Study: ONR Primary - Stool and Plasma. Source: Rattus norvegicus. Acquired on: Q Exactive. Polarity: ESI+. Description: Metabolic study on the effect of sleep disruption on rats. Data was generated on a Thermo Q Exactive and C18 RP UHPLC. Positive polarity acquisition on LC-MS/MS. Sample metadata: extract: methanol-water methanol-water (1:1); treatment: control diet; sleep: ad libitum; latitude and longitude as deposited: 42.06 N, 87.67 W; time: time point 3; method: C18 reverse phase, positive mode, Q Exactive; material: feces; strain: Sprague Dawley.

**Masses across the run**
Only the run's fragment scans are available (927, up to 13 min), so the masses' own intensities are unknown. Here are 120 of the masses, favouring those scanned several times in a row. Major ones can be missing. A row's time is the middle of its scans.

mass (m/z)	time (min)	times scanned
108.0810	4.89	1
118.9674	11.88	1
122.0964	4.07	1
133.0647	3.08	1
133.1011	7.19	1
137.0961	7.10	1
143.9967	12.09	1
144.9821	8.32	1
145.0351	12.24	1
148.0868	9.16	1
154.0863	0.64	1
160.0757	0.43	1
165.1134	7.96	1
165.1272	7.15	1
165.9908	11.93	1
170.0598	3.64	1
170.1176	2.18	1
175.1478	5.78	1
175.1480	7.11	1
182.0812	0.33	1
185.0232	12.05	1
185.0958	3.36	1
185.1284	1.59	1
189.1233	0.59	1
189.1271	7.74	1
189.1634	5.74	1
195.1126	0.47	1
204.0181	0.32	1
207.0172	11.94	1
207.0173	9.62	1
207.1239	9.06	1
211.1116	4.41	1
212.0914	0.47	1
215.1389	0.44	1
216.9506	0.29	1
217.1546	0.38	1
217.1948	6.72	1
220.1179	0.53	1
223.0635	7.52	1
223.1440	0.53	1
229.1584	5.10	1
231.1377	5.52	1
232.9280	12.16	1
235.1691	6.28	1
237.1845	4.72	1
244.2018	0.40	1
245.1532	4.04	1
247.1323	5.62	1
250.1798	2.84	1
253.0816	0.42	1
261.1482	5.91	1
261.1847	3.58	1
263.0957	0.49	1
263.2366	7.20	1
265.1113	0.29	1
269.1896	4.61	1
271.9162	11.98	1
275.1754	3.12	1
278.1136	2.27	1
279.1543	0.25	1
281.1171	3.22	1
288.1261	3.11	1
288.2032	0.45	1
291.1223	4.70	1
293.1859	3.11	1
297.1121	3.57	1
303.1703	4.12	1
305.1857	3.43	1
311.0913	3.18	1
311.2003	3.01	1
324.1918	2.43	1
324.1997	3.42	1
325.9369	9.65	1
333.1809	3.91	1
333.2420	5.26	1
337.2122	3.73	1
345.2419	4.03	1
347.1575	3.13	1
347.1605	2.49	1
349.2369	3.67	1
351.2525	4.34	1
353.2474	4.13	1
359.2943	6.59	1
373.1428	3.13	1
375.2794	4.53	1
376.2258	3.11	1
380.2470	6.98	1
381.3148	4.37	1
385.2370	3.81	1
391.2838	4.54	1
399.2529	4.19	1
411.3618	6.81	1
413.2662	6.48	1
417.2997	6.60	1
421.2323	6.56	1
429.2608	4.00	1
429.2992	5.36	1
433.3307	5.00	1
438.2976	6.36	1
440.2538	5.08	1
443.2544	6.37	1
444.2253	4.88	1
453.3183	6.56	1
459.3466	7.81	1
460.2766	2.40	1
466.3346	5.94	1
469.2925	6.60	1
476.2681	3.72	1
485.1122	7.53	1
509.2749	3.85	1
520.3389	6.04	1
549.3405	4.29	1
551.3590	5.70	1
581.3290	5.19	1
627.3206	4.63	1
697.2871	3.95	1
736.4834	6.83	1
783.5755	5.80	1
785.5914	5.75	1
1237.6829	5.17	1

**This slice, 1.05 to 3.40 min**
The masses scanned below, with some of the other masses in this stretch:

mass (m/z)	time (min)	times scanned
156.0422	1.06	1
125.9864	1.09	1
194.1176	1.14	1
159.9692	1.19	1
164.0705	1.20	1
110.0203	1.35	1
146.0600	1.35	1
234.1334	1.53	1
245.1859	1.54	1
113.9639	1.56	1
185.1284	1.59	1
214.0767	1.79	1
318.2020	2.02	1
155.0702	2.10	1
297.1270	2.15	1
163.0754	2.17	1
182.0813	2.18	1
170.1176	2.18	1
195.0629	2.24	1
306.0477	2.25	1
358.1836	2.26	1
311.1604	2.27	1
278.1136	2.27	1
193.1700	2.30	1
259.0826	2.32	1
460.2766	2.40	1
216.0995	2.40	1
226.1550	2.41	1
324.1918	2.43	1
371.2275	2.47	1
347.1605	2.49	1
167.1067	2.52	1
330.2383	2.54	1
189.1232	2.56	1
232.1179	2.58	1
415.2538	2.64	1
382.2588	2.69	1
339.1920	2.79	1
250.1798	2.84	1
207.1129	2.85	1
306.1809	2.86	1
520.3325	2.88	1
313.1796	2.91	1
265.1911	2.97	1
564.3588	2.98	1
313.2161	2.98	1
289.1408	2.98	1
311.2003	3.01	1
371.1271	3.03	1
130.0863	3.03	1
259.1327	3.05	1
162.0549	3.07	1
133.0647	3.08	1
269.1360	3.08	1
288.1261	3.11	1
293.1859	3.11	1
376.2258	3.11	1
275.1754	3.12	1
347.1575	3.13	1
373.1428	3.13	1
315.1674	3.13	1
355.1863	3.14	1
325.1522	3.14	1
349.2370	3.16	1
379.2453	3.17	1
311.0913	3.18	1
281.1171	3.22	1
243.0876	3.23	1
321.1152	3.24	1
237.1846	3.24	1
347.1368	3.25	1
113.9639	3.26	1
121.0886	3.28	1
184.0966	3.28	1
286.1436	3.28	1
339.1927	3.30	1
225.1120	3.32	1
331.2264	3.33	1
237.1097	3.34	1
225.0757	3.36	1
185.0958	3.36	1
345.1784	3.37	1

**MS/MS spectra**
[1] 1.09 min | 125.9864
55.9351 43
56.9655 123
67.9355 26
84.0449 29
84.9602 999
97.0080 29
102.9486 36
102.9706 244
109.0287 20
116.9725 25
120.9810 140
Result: Likely calcium adduct ion: CaC3H4NO2+.

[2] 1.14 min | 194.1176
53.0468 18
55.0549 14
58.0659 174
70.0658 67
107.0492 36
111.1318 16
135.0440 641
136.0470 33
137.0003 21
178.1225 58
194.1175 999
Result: Tentatively (4-carboxyphenyl)methyl-trimethylazanium, C[N+](C)(C)Cc1ccc(C(=O)O)cc1 (C11H16NO2, [M]+).
Chance of each structure for C11H16NO2 [M]+: (4-carboxyphenyl)methyl-trimethylazanium, C[N+](C)(C)Cc1ccc(C(=O)O)cc1 (56%) | (3-carboxyphenyl)methyl-trimethylazanium, C[N+](C)(C)Cc1cccc(C(=O)O)c1 (6%) | none of these (38%)
Fragment ions: 194.1175 C11H16NO2+ (precursor) | 135.0440 C8H7O2+ (C3H9N lost) | 107.0492 C7H7O+ (C4H9NO lost) | 70.0658 C4H8N+ | 58.0659 C3H8N+

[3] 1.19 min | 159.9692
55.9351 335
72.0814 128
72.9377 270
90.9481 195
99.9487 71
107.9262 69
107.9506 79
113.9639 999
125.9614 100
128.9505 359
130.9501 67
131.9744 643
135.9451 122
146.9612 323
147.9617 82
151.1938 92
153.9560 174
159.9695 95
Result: Likely inorganic or metal-containing ion.

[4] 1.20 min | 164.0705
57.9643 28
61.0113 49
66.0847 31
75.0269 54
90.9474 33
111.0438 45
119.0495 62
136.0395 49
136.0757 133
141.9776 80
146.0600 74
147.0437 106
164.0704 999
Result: Ion C9H10NO2+, likely [M+H]+ of C9H9NO2; structure open.
Chance of each structure for C9H9NO2 [M+H]+: 1,7a-dihydro-2-benzofuran-5-carboxamide, NC(=O)C1=CC2=COCC2C=C1 (13%) | 3-amino-6-methyl-3H-1-benzofuran-2-one, Cc1ccc2c(c1)OC(=O)C2N (5%) | O=CNC=Cc1ccc(O)cc1 (3%) | none of these (79%)
Fragment ions: 164.0704 C9H10NO2+ (precursor) | 147.0437 C9H7O2+ (NH3 lost) | 146.0600 C9H8NO+ (H2O lost) | 136.0757 C8H10NO+ (CO lost) | 136.0395 C7H6NO2+ (C2H4 lost) | 119.0495 C8H7O+ (CH3NO lost) | 111.0438 C6H7O2+ (C3H3N lost)

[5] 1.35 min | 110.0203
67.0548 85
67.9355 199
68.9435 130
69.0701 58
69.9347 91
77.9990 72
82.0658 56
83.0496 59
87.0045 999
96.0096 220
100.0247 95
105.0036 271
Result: Likely inorganic or metal-containing ion. A better scan would help confirm this.

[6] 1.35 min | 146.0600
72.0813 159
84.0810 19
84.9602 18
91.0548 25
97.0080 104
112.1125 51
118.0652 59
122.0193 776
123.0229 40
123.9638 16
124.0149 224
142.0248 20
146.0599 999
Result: The ion is C9H8NO+. Much of the strong signal is not assigned to this ion.

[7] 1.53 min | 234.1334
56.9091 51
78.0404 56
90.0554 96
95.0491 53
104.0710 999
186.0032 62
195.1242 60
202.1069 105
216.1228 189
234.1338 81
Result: Tentatively Methyl pantothenate, COC(=O)CCNC(=O)C(O)C(C)(C)CO (C10H19NO5, [M+H]+).
Chance of each structure for C10H19NO5 [M+H]+: Methyl pantothenate, COC(=O)CCNC(=O)C(O)C(C)(C)CO (65%) | none of these (35%)
Fragment ions: 234.1338 C10H20NO5+ (precursor) | 216.1228 C10H18NO4+ (H2O lost) | 202.1069 C9H16NO4+ (CH4O lost) | 104.0710 C4H10NO2+ | 95.0491 C6H7O+ | 90.0554 C3H8NO2+

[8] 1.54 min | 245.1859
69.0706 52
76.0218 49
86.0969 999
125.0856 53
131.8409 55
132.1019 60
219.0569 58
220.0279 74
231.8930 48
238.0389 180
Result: Tentatively H-Leu-Ile-OH, CCC(C)C(NC(=O)C(N)CC(C)C)C(=O)O or a related isomer (C12H24N2O3, [M+H]+). Likely class: Carboxylic acids and derivatives. A better scan would help confirm this.
Fragment ions: 132.1019 C6H14NO2+ | 86.0969 C5H12N+ | 69.0706 C5H9+

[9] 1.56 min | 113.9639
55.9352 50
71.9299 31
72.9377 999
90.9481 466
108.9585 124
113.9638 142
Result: Likely iron adduct ion: FeC2H4NO+.

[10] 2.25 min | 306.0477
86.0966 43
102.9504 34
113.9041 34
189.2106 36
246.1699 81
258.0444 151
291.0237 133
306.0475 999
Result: Losses from the precursor: CH4S to 258.0444. Small ions: 86.0966 C5H12N+. No confident formula. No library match.

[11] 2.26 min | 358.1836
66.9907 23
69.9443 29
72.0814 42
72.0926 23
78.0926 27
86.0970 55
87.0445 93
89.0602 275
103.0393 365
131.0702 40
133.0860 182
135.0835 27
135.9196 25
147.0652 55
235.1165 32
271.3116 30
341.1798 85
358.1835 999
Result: Small ions: 147.0652 C6H11O4+, 133.0860 C6H13O3+, 131.0702 C6H11O3+, 103.0393 C4H7O3+, 89.0602 C4H9O2+, 87.0445 C4H7O2+, 86.0970 C5H12N+, 72.0814 C4H10N+. Candidate ion formulas, none certain: C15H29NNaO7+ 0.46. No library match.

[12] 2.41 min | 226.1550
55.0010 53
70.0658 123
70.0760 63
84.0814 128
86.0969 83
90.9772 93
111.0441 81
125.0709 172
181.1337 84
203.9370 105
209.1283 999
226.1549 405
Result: Ion C11H20N3O2+, likely [M+H]+ of C11H19N3O2; structure open.
Chance of each structure for C11H19N3O2 [M+H]+: NCCCCC1NC(=O)C2CCCN2C1=O (35%) | none of these (65%)
Fragment ions: 226.1549 C11H20N3O2+ (precursor) | 209.1283 C11H17N2O2+ (NH3 lost) | 181.1337 C10H17N2O+ (CH3NO lost) | 125.0709 C6H9N2O+ | 111.0441 C6H7O2+ | 86.0969 C5H12N+ | 84.0814 C5H10N+ | 70.0658 C4H8N+

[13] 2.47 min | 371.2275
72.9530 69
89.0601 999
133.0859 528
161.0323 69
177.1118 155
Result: Octaethylene glycol, OCCOCCOCCOCCOCCOCCOCCOCCO; C16H34O9, [M+H]+. No standard was run. Likely class: Organooxygen compounds.
Chance of each structure for C16H34O9 [M+H]+: Octaethylene glycol, OCCOCCOCCOCCOCCOCCOCCOCCO (91%) | none of these (9%)
Fragment ions: 177.1118 C8H17O4+ (*CCOCCOCCOCCO) | 133.0859 C6H13O3+ (*CCOCCOCCO) | 89.0601 C4H9O2+ (*CCOCCO)

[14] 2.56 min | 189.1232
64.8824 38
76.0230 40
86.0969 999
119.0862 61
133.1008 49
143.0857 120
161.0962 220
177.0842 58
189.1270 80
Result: Ion C8H17N2O3+, likely [M+H]+ of C8H16N2O3; structure open. Likely class: Carboxylic acids and derivatives.
Chance of each structure for C8H16N2O3 [M+H]+: Gly-Leu, CC(C)CC(NC(=O)CN)C(=O)O (10%) | none of these (90%)
Fragment ions: 86.0969 C5H12N+

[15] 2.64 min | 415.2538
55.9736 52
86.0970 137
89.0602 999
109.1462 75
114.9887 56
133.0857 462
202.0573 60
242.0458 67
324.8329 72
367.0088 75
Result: Small ions: 133.0857 C6H13O3+, 89.0602 C4H9O2+, 86.0970 C5H12N+. No confident formula. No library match.

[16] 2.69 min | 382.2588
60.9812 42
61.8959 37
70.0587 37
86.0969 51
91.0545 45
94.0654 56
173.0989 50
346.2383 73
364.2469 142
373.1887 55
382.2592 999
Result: The ion is C21H36NO5+.

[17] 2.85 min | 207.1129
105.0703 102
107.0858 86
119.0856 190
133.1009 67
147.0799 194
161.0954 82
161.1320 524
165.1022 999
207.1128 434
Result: Ion formula probably C11H15N2O2+.
Fragment ions: 207.1128 C11H15N2O2+ (precursor) | 165.1022 C9H13N2O+ (C2H2O lost) | 147.0799 C10H11O+ (CH4N2O lost) | 133.1009 C10H13+ (CH2N2O2 lost) | 119.0856 C9H11+ (C2H4N2O2 lost) | 107.0858 C8H11+ | 105.0703 C8H9+

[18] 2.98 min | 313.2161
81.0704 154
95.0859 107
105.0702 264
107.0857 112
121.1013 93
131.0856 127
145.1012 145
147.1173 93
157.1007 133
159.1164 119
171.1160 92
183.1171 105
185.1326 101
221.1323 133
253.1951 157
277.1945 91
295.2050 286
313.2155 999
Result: The ion is C21H29O2+.
Fragment ions: 313.2155 C21H29O2+ (precursor) | 277.1945 C21H25+ (2 H2O lost) | 253.1951 C19H25+ (C2H4O2 lost) | 185.1326 C14H17+ | 183.1171 C14H15+ | 159.1164 C12H15+ | 157.1007 C12H13+ | 147.1173 C11H15+ | 145.1012 C11H13+ | 131.0856 C10H11+ | 121.1013 C9H13+ | 107.0857 C8H11+ | 105.0702 C8H9+ | 95.0859 C7H11+ | 81.0704 C6H9+

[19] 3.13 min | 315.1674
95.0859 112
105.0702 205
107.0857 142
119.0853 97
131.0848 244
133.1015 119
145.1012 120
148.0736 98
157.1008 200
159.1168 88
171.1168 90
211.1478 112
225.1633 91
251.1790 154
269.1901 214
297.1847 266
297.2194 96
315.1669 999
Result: Ion C16H24N2NaO3+, likely [M+Na]+ of C16H24N2O3; structure open. This ion alone may not settle the call.
Fragment ions: 315.1669 C16H24N2NaO3+ (precursor) | 171.1168 C13H15+ | 159.1168 C12H15+ | 157.1008 C12H13+ | 148.0736 C7H11NNaO+ | 145.1012 C11H13+ | 133.1015 C10H13+ | 131.0848 C10H11+ | 119.0853 C9H11+ | 107.0857 C8H11+ | 105.0702 C8H9+ | 95.0859 C7H11+

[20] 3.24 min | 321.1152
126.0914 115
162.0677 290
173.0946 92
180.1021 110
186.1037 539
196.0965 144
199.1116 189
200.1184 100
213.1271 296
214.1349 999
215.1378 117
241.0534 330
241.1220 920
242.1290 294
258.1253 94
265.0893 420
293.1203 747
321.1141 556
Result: Losses from the precursor: CO to 293.1203. Small ions: 126.0914 C7H12NO+. No confident formula. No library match.

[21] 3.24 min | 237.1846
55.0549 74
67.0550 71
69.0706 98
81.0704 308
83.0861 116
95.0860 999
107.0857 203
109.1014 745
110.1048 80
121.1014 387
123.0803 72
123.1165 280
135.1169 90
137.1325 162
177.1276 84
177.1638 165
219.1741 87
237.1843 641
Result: Ion C15H25O2+, likely [M+H]+ of C15H24O2; structure open.
Fragment ions: 237.1843 C15H25O2+ (precursor) | 219.1741 C15H23O+ (H2O lost) | 177.1638 C13H21+ (C2H4O2 lost) | 177.1276 C12H17O+ (C3H8O lost) | 137.1325 C10H17+ | 135.1169 C10H15+ | 123.1165 C9H15+ | 123.0803 C8H11O+ | 121.1014 C9H13+ | 109.1014 C8H13+ | 107.0857 C8H11+ | 95.0860 C7H11+ | 83.0861 C6H11+ | 81.0704 C6H9+ | 69.0706 C5H9+ | 67.0550 C5H7+ | 55.0549 C4H7+

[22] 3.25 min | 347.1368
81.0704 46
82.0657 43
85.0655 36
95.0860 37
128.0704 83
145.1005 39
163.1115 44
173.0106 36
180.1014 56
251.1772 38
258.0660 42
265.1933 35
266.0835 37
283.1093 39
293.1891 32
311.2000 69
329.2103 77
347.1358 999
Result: Ion C19H20N2NaO3+, likely [M+Na]+ of C19H20N2O3; structure open. This ion alone may not settle the call.
Fragment ions: 347.1358 C19H20N2NaO3+ (precursor) | 258.0660 C16H11NaO2+• | 180.1014 C10H14NO2+ | 163.1115 C11H15O+ | 145.1005 C11H13+ | 128.0704 C6H10NO2+ | 95.0860 C7H11+ | 85.0655 C5H9O+ | 82.0657 C5H8N+ | 81.0704 C6H9+

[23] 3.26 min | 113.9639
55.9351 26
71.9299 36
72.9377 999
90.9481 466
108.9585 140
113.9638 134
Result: Likely iron adduct ion: FeC2H4NO+.

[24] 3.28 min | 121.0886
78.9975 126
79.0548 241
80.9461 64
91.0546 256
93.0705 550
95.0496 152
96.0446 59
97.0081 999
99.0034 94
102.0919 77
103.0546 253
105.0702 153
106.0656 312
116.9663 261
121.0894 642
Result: Small ions: 106.0656 C7H8N+, 105.0702 C8H9+, 93.0705 C7H9+, 91.0546 C7H7+, 79.0548 C6H7+. No confident formula. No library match.

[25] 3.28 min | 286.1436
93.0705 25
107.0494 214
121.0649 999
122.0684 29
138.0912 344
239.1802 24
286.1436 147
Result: Likely 3-(4-hydroxyphenyl)-N-[2-(4-hydroxyphenyl)ethyl]propanamide, O=C(CCc1ccc(O)cc1)NCCc1ccc(O)cc1 (C17H19NO3, [M+H]+). Likely class: Phenols.
Chance of each structure for C17H19NO3 [M+H]+: 3-(4-hydroxyphenyl)-N-[2-(4-hydroxyphenyl)ethyl]propanamide, O=C(CCc1ccc(O)cc1)NCCc1ccc(O)cc1 (72%) | none of these (28%)
Fragment ions: 286.1436 C17H20NO3+ (precursor) | 138.0912 C8H12NO+ (*NCCc1ccc(O)cc1) | 121.0649 C8H9O+ (*CCc1ccc(O)cc1) | 107.0494 C7H7O+ hydroxybenzyl

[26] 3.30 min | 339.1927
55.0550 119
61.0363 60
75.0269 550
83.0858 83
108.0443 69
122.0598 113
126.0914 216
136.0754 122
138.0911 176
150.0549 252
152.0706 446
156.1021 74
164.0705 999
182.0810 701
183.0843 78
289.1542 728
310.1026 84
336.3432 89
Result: The ion is C20H28NaO3+. This ion alone may not settle the call. Much of the strong signal is not assigned to this ion.

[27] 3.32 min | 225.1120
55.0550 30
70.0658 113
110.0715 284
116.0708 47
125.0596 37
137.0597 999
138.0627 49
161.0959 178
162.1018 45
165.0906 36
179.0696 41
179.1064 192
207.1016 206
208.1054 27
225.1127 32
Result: Losses from the precursor: H2O to 207.1016, CH2O2 to 179.1064, CH2O2 + H2O to 161.0959. Small ions: 161.0959 C11H13O+, 110.0715 C5H8N3+. No confident formula. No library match.

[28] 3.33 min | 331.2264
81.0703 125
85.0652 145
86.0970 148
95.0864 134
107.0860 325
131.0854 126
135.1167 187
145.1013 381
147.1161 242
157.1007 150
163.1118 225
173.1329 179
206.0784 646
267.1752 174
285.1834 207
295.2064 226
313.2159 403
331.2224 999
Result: Losses from the precursor: H2O to 313.2159, 2 H2O to 295.2064. Small ions: 173.1329 C13H17+, 163.1118 C11H15O+, 145.1013 C11H13+, 135.1167 C10H15+, 131.0854 C10H11+, 107.0860 C8H11+, 86.0970 C5H12N+, 85.0652 C5H9O+, 81.0703 C6H9+. No confident formula. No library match.

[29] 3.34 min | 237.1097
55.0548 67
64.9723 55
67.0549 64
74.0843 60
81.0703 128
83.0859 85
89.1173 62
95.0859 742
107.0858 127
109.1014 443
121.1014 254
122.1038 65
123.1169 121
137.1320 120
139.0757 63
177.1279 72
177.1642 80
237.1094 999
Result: Small ions: 139.0757 C8H11O2+, 123.1169 C9H15+, 121.1014 C9H13+, 109.1014 C8H13+, 107.0858 C8H11+, 95.0859 C7H11+, 83.0859 C6H11+, 81.0703 C6H9+, 55.0548 C4H7+. Candidate ion formulas, none certain: C11H18NaO4+ 0.09. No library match.

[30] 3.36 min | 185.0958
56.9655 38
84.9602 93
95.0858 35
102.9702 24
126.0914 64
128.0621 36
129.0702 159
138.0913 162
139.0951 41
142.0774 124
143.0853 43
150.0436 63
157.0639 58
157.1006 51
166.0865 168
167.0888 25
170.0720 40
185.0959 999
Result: Ion formula probably C13H13O+.

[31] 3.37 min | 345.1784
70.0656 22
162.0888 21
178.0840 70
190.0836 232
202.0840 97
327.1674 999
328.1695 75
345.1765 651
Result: Losses from the precursor: H2O to 327.1674. Candidate ion formulas, none certain: C17H26N2NaO4+ 0.18. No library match.

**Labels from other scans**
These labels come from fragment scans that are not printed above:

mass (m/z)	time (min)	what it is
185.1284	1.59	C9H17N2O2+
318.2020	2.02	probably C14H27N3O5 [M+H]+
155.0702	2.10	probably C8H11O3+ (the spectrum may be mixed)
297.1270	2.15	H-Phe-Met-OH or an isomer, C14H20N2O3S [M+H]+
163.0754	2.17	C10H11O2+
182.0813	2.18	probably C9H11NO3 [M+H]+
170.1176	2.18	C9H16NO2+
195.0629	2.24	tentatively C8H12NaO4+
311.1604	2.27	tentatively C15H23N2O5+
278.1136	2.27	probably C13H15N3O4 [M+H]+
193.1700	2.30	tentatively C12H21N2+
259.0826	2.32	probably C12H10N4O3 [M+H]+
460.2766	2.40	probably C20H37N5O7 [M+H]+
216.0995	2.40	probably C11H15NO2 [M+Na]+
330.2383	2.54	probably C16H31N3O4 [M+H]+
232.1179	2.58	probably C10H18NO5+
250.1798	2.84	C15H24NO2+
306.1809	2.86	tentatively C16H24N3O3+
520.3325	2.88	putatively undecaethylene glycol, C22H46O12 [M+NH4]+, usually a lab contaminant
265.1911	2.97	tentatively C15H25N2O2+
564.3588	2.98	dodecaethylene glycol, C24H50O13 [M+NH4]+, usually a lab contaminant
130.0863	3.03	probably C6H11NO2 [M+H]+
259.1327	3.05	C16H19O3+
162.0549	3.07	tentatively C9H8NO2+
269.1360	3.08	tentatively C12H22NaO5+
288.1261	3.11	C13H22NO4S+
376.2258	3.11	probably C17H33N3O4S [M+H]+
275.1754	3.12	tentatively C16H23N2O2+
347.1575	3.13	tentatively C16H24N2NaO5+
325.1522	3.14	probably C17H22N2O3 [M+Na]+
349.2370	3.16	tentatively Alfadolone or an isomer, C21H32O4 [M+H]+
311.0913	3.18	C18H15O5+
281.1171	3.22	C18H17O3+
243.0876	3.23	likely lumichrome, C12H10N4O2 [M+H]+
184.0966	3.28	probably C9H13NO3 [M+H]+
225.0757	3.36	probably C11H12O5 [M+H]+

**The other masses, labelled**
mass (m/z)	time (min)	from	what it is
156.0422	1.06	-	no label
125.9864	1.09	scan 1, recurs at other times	probably a calcium adduct ion (perhaps background, or a peak's tail)
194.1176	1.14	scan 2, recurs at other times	tentatively (4-carboxyphenyl)methyl-trimethylazanium, C11H16NO2 [M]+, usually a lab contaminant (perhaps background, or a peak's tail)
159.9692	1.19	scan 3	probably an inorganic or metal-containing ion
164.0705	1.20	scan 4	probably C9H9NO2 [M+H]+
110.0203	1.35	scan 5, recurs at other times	probably an inorganic or metal-containing ion (perhaps background, or a peak's tail)
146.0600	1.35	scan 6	probably C9H8NO+ (the spectrum may be mixed)
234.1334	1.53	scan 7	tentatively Methyl pantothenate, C10H19NO5 [M+H]+
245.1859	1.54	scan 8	tentatively H-Leu-Ile-OH or an isomer, C12H24N2O3 [M+H]+
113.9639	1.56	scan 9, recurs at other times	probably an iron adduct ion (perhaps background, or a peak's tail)
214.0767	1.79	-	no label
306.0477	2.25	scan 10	no label
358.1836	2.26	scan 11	no label
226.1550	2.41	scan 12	probably C11H19N3O2 [M+H]+
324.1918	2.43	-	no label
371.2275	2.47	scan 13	Octaethylene glycol, C16H34O9 [M+H]+, usually a lab contaminant
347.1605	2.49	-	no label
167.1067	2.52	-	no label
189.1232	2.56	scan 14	probably C8H16N2O3 [M+H]+
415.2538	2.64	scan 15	no label
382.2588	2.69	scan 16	probably C21H36NO5+
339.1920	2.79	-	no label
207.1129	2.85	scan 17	tentatively C11H15N2O2+
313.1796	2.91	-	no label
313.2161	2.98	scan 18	C21H29O2+
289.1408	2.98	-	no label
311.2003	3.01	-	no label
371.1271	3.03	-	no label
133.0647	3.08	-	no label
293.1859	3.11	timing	probably [M+H]+ of the molecule that gives 315.1674 (C16H24N2O3)
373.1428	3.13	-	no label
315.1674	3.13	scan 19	probably C16H24N2O3 [M+Na]+
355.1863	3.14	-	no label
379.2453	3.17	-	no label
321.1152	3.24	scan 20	no label
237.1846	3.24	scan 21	probably C15H24O2 [M+H]+
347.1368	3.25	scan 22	probably C19H20N2O3 [M+Na]+
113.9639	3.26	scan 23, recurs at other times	probably an iron adduct ion (perhaps background, or a peak's tail)
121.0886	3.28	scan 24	no label
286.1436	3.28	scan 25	likely 3-(4-hydroxyphenyl)-N-[2-(4-hydroxyphenyl)ethyl]propanamide, C17H19NO3 [M+H]+
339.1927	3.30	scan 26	probably C20H28NaO3+ (the spectrum may be mixed)
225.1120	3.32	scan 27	no label
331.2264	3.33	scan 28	no label
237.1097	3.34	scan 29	no label
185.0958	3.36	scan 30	tentatively C13H13O+
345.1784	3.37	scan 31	no label

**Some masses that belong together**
- At 3.13 min, 2 masses probably come from one molecule, C16H24N2O3: 315.1674 [M+Na]+ and 293.1859 [M+H]+.